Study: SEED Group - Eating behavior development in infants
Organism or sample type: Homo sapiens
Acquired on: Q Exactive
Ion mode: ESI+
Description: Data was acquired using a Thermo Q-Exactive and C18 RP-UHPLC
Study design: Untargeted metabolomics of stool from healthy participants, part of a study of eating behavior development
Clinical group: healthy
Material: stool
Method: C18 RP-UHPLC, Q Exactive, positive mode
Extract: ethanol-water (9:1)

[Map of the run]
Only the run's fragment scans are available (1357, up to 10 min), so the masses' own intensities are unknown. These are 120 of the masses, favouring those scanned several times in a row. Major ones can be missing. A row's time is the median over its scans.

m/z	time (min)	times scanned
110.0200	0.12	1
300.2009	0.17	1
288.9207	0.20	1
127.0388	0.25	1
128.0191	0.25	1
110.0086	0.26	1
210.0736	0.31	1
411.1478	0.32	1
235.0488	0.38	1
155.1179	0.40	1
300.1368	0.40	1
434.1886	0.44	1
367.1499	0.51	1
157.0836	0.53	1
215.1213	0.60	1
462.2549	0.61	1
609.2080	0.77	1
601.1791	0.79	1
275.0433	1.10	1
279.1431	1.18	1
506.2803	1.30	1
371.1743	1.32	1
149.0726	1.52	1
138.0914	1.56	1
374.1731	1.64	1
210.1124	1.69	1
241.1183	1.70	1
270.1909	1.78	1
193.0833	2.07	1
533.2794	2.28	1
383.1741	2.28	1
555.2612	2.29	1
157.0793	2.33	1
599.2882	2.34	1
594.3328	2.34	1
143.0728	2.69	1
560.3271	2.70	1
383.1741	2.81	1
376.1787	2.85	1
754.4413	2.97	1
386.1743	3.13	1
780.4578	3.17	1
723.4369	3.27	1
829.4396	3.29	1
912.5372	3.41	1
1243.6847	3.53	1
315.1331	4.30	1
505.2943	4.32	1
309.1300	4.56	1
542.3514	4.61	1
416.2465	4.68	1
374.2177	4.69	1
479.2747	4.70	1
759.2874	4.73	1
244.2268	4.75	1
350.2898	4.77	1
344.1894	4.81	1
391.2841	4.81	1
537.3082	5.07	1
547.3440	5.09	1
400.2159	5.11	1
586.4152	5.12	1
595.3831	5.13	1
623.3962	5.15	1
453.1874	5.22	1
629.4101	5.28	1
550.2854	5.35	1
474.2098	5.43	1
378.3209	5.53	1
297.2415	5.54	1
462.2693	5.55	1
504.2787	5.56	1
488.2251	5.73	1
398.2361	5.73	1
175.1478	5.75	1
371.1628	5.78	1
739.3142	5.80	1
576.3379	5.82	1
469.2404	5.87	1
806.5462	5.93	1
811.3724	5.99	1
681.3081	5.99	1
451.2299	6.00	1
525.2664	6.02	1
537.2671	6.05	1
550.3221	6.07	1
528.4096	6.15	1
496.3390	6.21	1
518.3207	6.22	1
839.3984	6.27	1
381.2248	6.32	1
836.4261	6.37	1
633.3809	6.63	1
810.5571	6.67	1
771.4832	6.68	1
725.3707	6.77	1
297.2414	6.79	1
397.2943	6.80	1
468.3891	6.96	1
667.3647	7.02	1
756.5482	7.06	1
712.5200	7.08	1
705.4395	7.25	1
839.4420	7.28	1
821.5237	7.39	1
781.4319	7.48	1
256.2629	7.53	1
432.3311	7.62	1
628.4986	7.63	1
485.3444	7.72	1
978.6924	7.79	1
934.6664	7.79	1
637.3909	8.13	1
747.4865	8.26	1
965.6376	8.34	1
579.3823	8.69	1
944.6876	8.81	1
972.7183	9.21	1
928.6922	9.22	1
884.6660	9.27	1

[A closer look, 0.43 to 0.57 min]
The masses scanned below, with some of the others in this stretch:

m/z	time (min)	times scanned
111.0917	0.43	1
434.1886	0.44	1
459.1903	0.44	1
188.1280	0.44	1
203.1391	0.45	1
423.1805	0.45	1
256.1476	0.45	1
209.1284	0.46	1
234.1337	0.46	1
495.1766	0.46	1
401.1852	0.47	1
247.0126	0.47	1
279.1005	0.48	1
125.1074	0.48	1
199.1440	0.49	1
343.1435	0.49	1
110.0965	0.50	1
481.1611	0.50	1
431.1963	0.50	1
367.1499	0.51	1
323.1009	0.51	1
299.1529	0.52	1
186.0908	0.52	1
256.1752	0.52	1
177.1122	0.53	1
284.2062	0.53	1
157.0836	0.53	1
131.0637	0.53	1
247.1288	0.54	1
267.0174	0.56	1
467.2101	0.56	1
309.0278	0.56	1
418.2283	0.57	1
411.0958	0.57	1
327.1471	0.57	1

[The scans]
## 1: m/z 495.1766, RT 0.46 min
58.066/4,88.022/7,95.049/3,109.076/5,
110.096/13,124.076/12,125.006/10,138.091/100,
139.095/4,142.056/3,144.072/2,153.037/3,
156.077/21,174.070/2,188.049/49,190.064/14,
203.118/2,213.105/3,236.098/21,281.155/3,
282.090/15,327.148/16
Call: Small ions: 138.091 C8H12NO+, 124.076 C7H10NO+, 110.096 C7H12N+, 109.076 C6H9N2+.

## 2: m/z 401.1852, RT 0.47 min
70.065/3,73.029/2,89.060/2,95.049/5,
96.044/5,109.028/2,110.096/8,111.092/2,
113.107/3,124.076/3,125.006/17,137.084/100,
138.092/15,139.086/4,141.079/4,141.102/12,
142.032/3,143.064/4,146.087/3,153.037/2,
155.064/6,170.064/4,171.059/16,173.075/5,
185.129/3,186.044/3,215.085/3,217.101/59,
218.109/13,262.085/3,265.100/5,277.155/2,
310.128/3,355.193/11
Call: Small ions: 141.102 C7H13N2O+, 138.092 C8H12NO+, 110.096 C7H12N+, 96.044 C5H6NO+. Candidate ion formulas, none certain: C17H29N4O5S+, score 0.10.

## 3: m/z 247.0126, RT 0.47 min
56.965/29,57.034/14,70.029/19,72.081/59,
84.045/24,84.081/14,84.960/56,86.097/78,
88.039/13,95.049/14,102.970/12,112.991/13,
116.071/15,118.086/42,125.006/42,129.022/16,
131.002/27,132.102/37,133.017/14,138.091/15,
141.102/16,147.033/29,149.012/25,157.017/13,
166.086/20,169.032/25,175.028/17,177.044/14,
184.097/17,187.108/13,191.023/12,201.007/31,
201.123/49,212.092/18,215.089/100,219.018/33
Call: Neutral losses: CO to 219.018, CH2O2 to 201.007, C6H10O5 to 84.960. Small ions: 95.049 C6H7O+, 88.039 C3H6NO2+, 84.045 C4H6NO+, 70.029 C3H4NO+, 57.034 C3H5O+.

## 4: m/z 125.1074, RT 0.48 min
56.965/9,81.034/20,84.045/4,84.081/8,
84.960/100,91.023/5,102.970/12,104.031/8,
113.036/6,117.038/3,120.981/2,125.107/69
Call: Composition C7H13N2+; not identified further. A better scan would help confirm this. Much of the strong signal is not assigned to this ion.

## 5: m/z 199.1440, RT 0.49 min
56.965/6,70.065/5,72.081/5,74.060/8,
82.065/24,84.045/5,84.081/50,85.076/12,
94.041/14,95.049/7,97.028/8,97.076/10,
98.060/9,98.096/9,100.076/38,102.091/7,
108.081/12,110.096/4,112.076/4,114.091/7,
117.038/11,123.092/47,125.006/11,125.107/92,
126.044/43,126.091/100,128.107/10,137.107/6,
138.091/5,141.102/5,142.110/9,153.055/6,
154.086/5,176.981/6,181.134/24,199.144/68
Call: Composition C10H19N2O2+; not identified further.
Peaks:
  m/z 199.144 precursor
  m/z 181.134 C10H17N2O+ (loss of H2O)
  m/z 154.086 C8H12NO2+ (loss of C2H7N)
  m/z 141.102 C7H13N2O+ (loss of C3H6O)
  m/z 138.091 C8H12NO+ (loss of C2H7NO)
  m/z 137.107 C8H13N2+ (loss of C2H6O2)
  m/z 128.107 C7H14NO+ (loss of C3H5NO)
  m/z 126.091 C7H12NO+ (loss of C3H7NO)
  m/z 125.107 C7H13N2+ (loss of C3H6O2)
  m/z 123.092 C7H11N2+ (loss of C3H8O2)
  m/z 114.091 C6H12NO+ (loss of C4H7NO)
  m/z 112.076 C6H10NO+ (loss of C4H9NO)
  m/z 110.096 C7H12N+ (loss of C3H7NO2)
  m/z 108.081 C7H10N+ (loss of C3H9NO2)
  m/z 102.091 C5H12NO+ (loss of C5H7NO)
  m/z 100.076 C5H10NO+ (loss of C5H9NO)
  m/z 98.096 C6H12N+ (loss of C4H7NO2)
  m/z 98.060 C5H8NO+ (loss of C5H11NO)
  m/z 97.076 C5H9N2+ (loss of C5H10O2)
  m/z 97.028 C5H5O2+ (loss of C5H14N2)
  m/z 95.049 C6H7O+ (loss of C4H12N2O)
  m/z 94.041 C6H6O+•
  m/z 85.076 C4H9N2+ (loss of C6H10O2)
  m/z 84.081 C5H10N+ (loss of C5H9NO2)
  m/z 84.045 C4H6NO+ (loss of C6H13NO)
  m/z 82.065 C5H8N+ (loss of C5H11NO2)
  m/z 74.060 C3H8NO+ (loss of C7H11NO)
  m/z 72.081 C4H10N+ (loss of C6H9NO2)
  m/z 70.065 C4H8N+ (loss of C6H11NO2)

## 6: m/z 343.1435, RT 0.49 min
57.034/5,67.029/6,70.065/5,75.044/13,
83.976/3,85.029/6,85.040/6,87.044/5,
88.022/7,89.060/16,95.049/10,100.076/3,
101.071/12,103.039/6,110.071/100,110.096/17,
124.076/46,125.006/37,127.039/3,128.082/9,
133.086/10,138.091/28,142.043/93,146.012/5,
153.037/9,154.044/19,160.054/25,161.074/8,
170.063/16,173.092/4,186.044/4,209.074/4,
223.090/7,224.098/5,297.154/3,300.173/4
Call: Small ions: 138.091 C8H12NO+, 128.082 C5H10N3O+, 124.076 C7H10NO+, 110.096 C7H12N+, 103.039 C4H7O3+, 101.071 C4H9N2O+, 95.049 C6H7O+, 89.060 C4H9O2+, 85.040 C3H5N2O+, 85.029 C4H5O2+, 75.044 C3H7O2+, 70.065 C4H8N+, 67.029 C3H3N2+. Candidate ion formulas, none certain: C14H23N4O4S+, score 0.17.

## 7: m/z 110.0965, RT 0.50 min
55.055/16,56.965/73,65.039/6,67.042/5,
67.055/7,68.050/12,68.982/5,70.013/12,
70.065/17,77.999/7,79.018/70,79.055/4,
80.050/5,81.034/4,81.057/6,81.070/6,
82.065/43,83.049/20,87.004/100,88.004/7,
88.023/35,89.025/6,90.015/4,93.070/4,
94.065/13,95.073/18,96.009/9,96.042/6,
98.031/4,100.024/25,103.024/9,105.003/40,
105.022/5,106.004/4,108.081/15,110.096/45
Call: Ion C7H12N+, likely [M+H]+ of C7H11N; structure open. Much of the strong signal is not assigned to this ion.

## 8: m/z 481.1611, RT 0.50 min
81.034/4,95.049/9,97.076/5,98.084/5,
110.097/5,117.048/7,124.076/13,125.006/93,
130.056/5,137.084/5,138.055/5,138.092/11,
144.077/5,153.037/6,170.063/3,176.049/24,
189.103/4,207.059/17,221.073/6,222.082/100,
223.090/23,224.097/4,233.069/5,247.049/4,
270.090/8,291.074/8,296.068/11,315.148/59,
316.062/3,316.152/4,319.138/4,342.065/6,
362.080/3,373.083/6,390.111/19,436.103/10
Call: Small ions: 138.092 C8H12NO+, 138.055 C7H8NO2+, 124.076 C7H10NO+, 95.049 C6H7O+.

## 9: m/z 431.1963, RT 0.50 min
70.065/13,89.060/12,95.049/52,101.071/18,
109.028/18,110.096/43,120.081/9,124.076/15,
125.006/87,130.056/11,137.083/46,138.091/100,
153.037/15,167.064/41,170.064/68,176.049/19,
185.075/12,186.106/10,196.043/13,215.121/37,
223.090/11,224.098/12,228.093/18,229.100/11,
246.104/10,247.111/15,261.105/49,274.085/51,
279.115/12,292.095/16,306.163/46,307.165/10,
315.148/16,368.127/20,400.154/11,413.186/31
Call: Neutral losses: H2O to 413.186, CH5N to 400.154. Small ions: 138.091 C8H12NO+, 124.076 C7H10NO+, 120.081 C8H10N+, 110.096 C7H12N+, 109.028 C6H5O2+, 101.071 C4H9N2O+, 95.049 C6H7O+, 89.060 C4H9O2+, 70.065 C4H8N+. Candidate ion formulas, none certain: C18H31N4O6S+, score 0.23.

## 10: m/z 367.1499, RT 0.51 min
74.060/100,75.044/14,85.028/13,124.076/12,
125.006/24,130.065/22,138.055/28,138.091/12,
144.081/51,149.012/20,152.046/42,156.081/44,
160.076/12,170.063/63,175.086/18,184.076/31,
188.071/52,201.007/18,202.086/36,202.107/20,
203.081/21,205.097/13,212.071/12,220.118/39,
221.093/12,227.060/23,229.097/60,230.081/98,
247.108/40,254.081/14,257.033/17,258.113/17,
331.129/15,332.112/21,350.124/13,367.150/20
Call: Neutral losses: NH3 to 350.124, H2O + NH3 to 332.112, 2 H2O to 331.129, C6H10O5 to 205.097. Small ions: 156.081 C11H10N+, 144.081 C10H10N+, 138.055 C7H8NO2+, 130.065 C9H8N+, 124.076 C7H10NO+, 85.028 C4H5O2+, 75.044 C3H7O2+, 74.060 C3H8NO+.

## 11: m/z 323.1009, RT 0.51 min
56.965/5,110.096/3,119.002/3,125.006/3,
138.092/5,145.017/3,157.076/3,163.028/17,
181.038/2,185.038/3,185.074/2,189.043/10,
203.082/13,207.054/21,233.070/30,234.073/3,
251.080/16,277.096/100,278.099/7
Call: Reads as metal adduct ion.

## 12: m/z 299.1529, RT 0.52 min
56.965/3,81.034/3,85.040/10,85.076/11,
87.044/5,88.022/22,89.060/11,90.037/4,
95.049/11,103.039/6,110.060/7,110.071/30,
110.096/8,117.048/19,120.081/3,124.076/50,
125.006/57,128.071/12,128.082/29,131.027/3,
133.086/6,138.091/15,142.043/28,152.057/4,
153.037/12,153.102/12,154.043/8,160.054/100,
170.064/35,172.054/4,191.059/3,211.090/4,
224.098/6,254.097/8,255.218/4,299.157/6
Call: Ion C13H23N4O2S+, likely [M+H]+ of C13H22N4O2S; structure open. Likely class: Organonitrogen compounds.
Peaks:
  m/z 299.157 precursor
  m/z 254.097 C11H16N3O2S+ (loss of C2H7N)
  m/z 170.064 C8H12NOS+ (loss of C5H11N3O)
  m/z 160.054 C5H10N3OS+ (loss of C8H13NO)
  m/z 154.043 C6H8N3S+ (loss of C7H15NO2)
  m/z 153.102 C8H13N2O+ (loss of C5H10N2OS)
  m/z 153.037 C8H9OS+ (loss of C5H14N4O)
  m/z 142.043 C5H8N3S+ (loss of C8H15NO2)
  m/z 138.091 C8H12NO+ (loss of C5H11N3OS)
  m/z 128.082 C5H10N3O+ (loss of C8H13NOS)
  m/z 128.071 C6H10NO2+ (loss of C7H13N3S)
  m/z 125.006 C6H5OS+ (loss of C7H18N4O)
  m/z 124.076 C7H10NO+ (loss of C6H13N3OS)
  m/z 117.048 C4H9N2S+ (loss of C9H14N2O2)
  m/z 110.096 C7H12N+ (loss of C6H11N3O2S)
  m/z 110.071 C5H8N3+ (loss of C8H15NO2S)
  m/z 110.060 C6H8NO+ (loss of C7H15N3OS)
  m/z 95.049 C6H7O+
  m/z 90.037 C3H8NS+
  m/z 88.022 C3H6NS+
  m/z 87.044 C4H7O2+
  m/z 85.076 C4H9N2+
  m/z 85.040 C3H5N2O+

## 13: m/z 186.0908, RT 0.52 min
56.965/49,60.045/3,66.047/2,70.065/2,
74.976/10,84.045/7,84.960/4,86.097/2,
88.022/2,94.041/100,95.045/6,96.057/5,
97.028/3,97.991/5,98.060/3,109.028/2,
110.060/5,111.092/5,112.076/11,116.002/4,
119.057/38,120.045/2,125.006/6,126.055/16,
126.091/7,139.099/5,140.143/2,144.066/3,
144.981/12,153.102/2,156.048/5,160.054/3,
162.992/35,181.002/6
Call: Ion formula probably C12H12NO+. This ion alone may not settle the call. Much of the strong signal is not assigned to this ion.

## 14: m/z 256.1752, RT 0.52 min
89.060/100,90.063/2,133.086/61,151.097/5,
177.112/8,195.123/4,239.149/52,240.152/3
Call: Likely pentaethylene glycol, OCCOCCOCCOCCOCCO or a close isomer (C10H22O6, [M+NH4]+). Likely class: Organooxygen compounds.
Candidates for C10H22O6 [M+NH4]+, with the chance of each:
  pentaethylene glycol, OCCOCCOCCOCCOCCO 0.46
  something else 0.54
Peaks:
  m/z 239.149 C10H23O6+ (loss of NH3)
  m/z 177.112 C8H17O4+
  m/z 151.097 C6H15O4+ (loss of C4H11NO2)
  m/z 89.060 C4H9O2+

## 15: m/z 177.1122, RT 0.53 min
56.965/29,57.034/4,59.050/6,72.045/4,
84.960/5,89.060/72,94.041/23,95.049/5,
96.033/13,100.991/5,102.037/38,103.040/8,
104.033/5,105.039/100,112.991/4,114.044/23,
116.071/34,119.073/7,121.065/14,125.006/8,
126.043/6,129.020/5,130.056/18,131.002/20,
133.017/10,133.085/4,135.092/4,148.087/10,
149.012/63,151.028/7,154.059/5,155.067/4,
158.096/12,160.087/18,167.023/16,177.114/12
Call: Ion formula probably C8H17O4+. Much of the strong signal is not assigned to this ion.

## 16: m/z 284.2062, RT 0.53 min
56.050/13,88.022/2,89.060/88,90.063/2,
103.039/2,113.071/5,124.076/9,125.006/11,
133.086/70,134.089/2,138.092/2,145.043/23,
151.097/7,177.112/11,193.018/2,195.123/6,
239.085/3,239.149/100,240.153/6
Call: Tentatively 3,6,9,12,15-Pentaoxaheptadecan-1-ol, CCOCCOCCOCCOCCOCCO (C12H26O6, [M+NH4]+). Likely class: Organooxygen compounds.
Candidates for C12H26O6 [M+NH4]+, with the chance of each:
  3,6,9,12,15-Pentaoxaheptadecan-1-ol, CCOCCOCCOCCOCCOCCO 0.53
  something else 0.47
Peaks:
  m/z 239.149 C10H23O6+ (loss of C2H7N)
  m/z 195.123 C8H19O5+ (loss of C4H11NO)
  m/z 151.097 C6H15O4+ (loss of C6H15NO2)
  m/z 89.060 C4H9O2+

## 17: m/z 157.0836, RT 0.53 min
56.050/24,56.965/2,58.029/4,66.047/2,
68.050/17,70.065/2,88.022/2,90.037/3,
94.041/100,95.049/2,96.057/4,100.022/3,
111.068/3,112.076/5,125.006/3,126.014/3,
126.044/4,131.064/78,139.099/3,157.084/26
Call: Ion formula probably C6H14NaO3+. A better scan would help confirm this. Much of the strong signal is not assigned to this ion.

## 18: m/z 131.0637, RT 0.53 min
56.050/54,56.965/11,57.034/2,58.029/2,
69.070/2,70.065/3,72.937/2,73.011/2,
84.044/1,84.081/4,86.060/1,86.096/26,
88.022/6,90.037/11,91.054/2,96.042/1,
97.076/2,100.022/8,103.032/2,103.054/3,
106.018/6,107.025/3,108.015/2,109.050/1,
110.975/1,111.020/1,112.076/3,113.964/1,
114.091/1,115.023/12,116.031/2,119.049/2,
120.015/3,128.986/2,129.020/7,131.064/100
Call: Ion C5H11N2S+, likely [M+H]+ of C5H10N2S; structure open.
Peaks:
  m/z 131.064 precursor
  m/z 100.022 C4H6NS+ (loss of CH5N)
  m/z 90.037 C3H8NS+ (loss of C2H3N)
  m/z 88.022 C3H6NS+ (loss of C2H5N)
  m/z 84.081 C5H10N+ (loss of HNS)
  m/z 73.011 C3H5S+ (loss of C2H6N2)
  m/z 70.065 C4H8N+ (loss of CH3NS)
  m/z 56.050 C3H6N+ (loss of C2H5NS)

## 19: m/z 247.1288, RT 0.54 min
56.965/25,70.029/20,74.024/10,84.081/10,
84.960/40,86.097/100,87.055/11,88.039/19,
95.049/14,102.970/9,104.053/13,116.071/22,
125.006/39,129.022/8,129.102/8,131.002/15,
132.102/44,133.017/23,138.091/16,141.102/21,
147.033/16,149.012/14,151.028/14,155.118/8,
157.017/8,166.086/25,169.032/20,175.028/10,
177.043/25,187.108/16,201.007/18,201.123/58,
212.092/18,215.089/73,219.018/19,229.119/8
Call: Ion C10H19N2O5+, likely [M+H]+ of C10H18N2O5; structure open. Likely class: Carboxylic acids and derivatives.
Candidates for C10H18N2O5 [M+H]+, with the chance of each:
  aspartylleucine, CC(C)CC(NC(=O)C(N)CC(=O)O)C(=O)O 0.15
  Asp-Ile, CCC(C)C(NC(=O)C(N)CC(=O)O)C(=O)O 0.08
  Leu-Asp, CC(C)CC(N)C(=O)NC(CC(=O)O)C(=O)O 0.04
  2-[(2-amino-3-carboxypropanoyl)amino]hexanoic acid, CCCCC(NC(=O)C(N)CC(=O)O)C(=O)O 0.04
  beta-Aspartylleucine, CC(C)CC(NC(=O)CC(N)C(=O)O)C(=O)O 0.04
  something else 0.65
Peaks:
  m/z 229.119 C10H17N2O4+ (loss of H2O)
  m/z 212.092 C10H14NO4+ (loss of H2O + NH3)
  m/z 201.123 C9H17N2O3+ (loss of CH2O2)
  m/z 187.108 C8H15N2O3+ (loss of C2H4O2)
  m/z 166.086 C9H12NO2+
  m/z 155.118 C8H15N2O+ (loss of C2H4O4)
  m/z 141.102 C7H13N2O+ (loss of C3H6O4)
  m/z 138.091 C8H12NO+ (loss of C2H7NO4)
  m/z 132.102 C6H14NO2+ (loss of C4H5NO3)
  m/z 129.102 C6H13N2O+ (loss of C4H6O4)
  m/z 116.071 C5H10NO2+ (loss of C5H9NO3)
  m/z 95.049 C6H7O+ (loss of C4H12N2O4)
  m/z 88.039 C3H6NO2+ (loss of C7H13NO3)
  m/z 87.055 C3H7N2O+ (loss of C7H12O4)
  m/z 86.097 C5H12N+ (loss of C5H7NO5)
  m/z 84.081 C5H10N+ (loss of C5H9NO5)
  m/z 74.024 C2H4NO2+ (loss of C8H15NO3)
  m/z 70.029 C3H4NO+ (loss of C7H15NO4)

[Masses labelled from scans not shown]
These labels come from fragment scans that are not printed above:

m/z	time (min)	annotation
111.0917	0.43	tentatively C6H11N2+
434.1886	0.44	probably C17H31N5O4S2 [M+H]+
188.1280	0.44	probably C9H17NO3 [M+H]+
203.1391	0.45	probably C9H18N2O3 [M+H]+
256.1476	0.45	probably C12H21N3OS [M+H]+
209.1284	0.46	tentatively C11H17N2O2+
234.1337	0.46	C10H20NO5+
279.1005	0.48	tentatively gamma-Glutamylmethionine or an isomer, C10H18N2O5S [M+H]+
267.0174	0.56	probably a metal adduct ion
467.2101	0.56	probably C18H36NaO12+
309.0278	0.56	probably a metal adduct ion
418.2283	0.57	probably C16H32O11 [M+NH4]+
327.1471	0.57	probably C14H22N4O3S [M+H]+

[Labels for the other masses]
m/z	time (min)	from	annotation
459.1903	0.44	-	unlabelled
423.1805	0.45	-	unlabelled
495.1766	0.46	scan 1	unlabelled
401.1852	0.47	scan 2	unlabelled
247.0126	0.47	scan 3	unlabelled
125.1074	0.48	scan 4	probably C7H13N2+ (the spectrum may be mixed)
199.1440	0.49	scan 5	C10H19N2O2+
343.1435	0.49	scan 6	unlabelled
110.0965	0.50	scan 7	probably C7H11N [M+H]+ (the spectrum may be mixed)
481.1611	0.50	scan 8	unlabelled
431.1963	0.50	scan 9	unlabelled
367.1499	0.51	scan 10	unlabelled
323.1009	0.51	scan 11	probably a metal adduct ion
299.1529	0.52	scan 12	probably C13H22N4O2S [M+H]+
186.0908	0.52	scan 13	tentatively C12H12NO+ (the spectrum may be mixed)
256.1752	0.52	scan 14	likely pentaethylene glycol or an isomer, C10H22O6 [M+NH4]+, usually a lab contaminant
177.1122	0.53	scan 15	tentatively C8H17O4+ (the spectrum may be mixed)
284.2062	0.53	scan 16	tentatively 3,6,9,12,15-Pentaoxaheptadecan-1-ol, C12H26O6 [M+NH4]+, usually a lab contaminant
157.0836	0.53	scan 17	tentatively C6H14NaO3+ (the spectrum may be mixed)
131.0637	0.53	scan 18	probably C5H10N2S [M+H]+
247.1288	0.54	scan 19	probably C10H18N2O5 [M+H]+
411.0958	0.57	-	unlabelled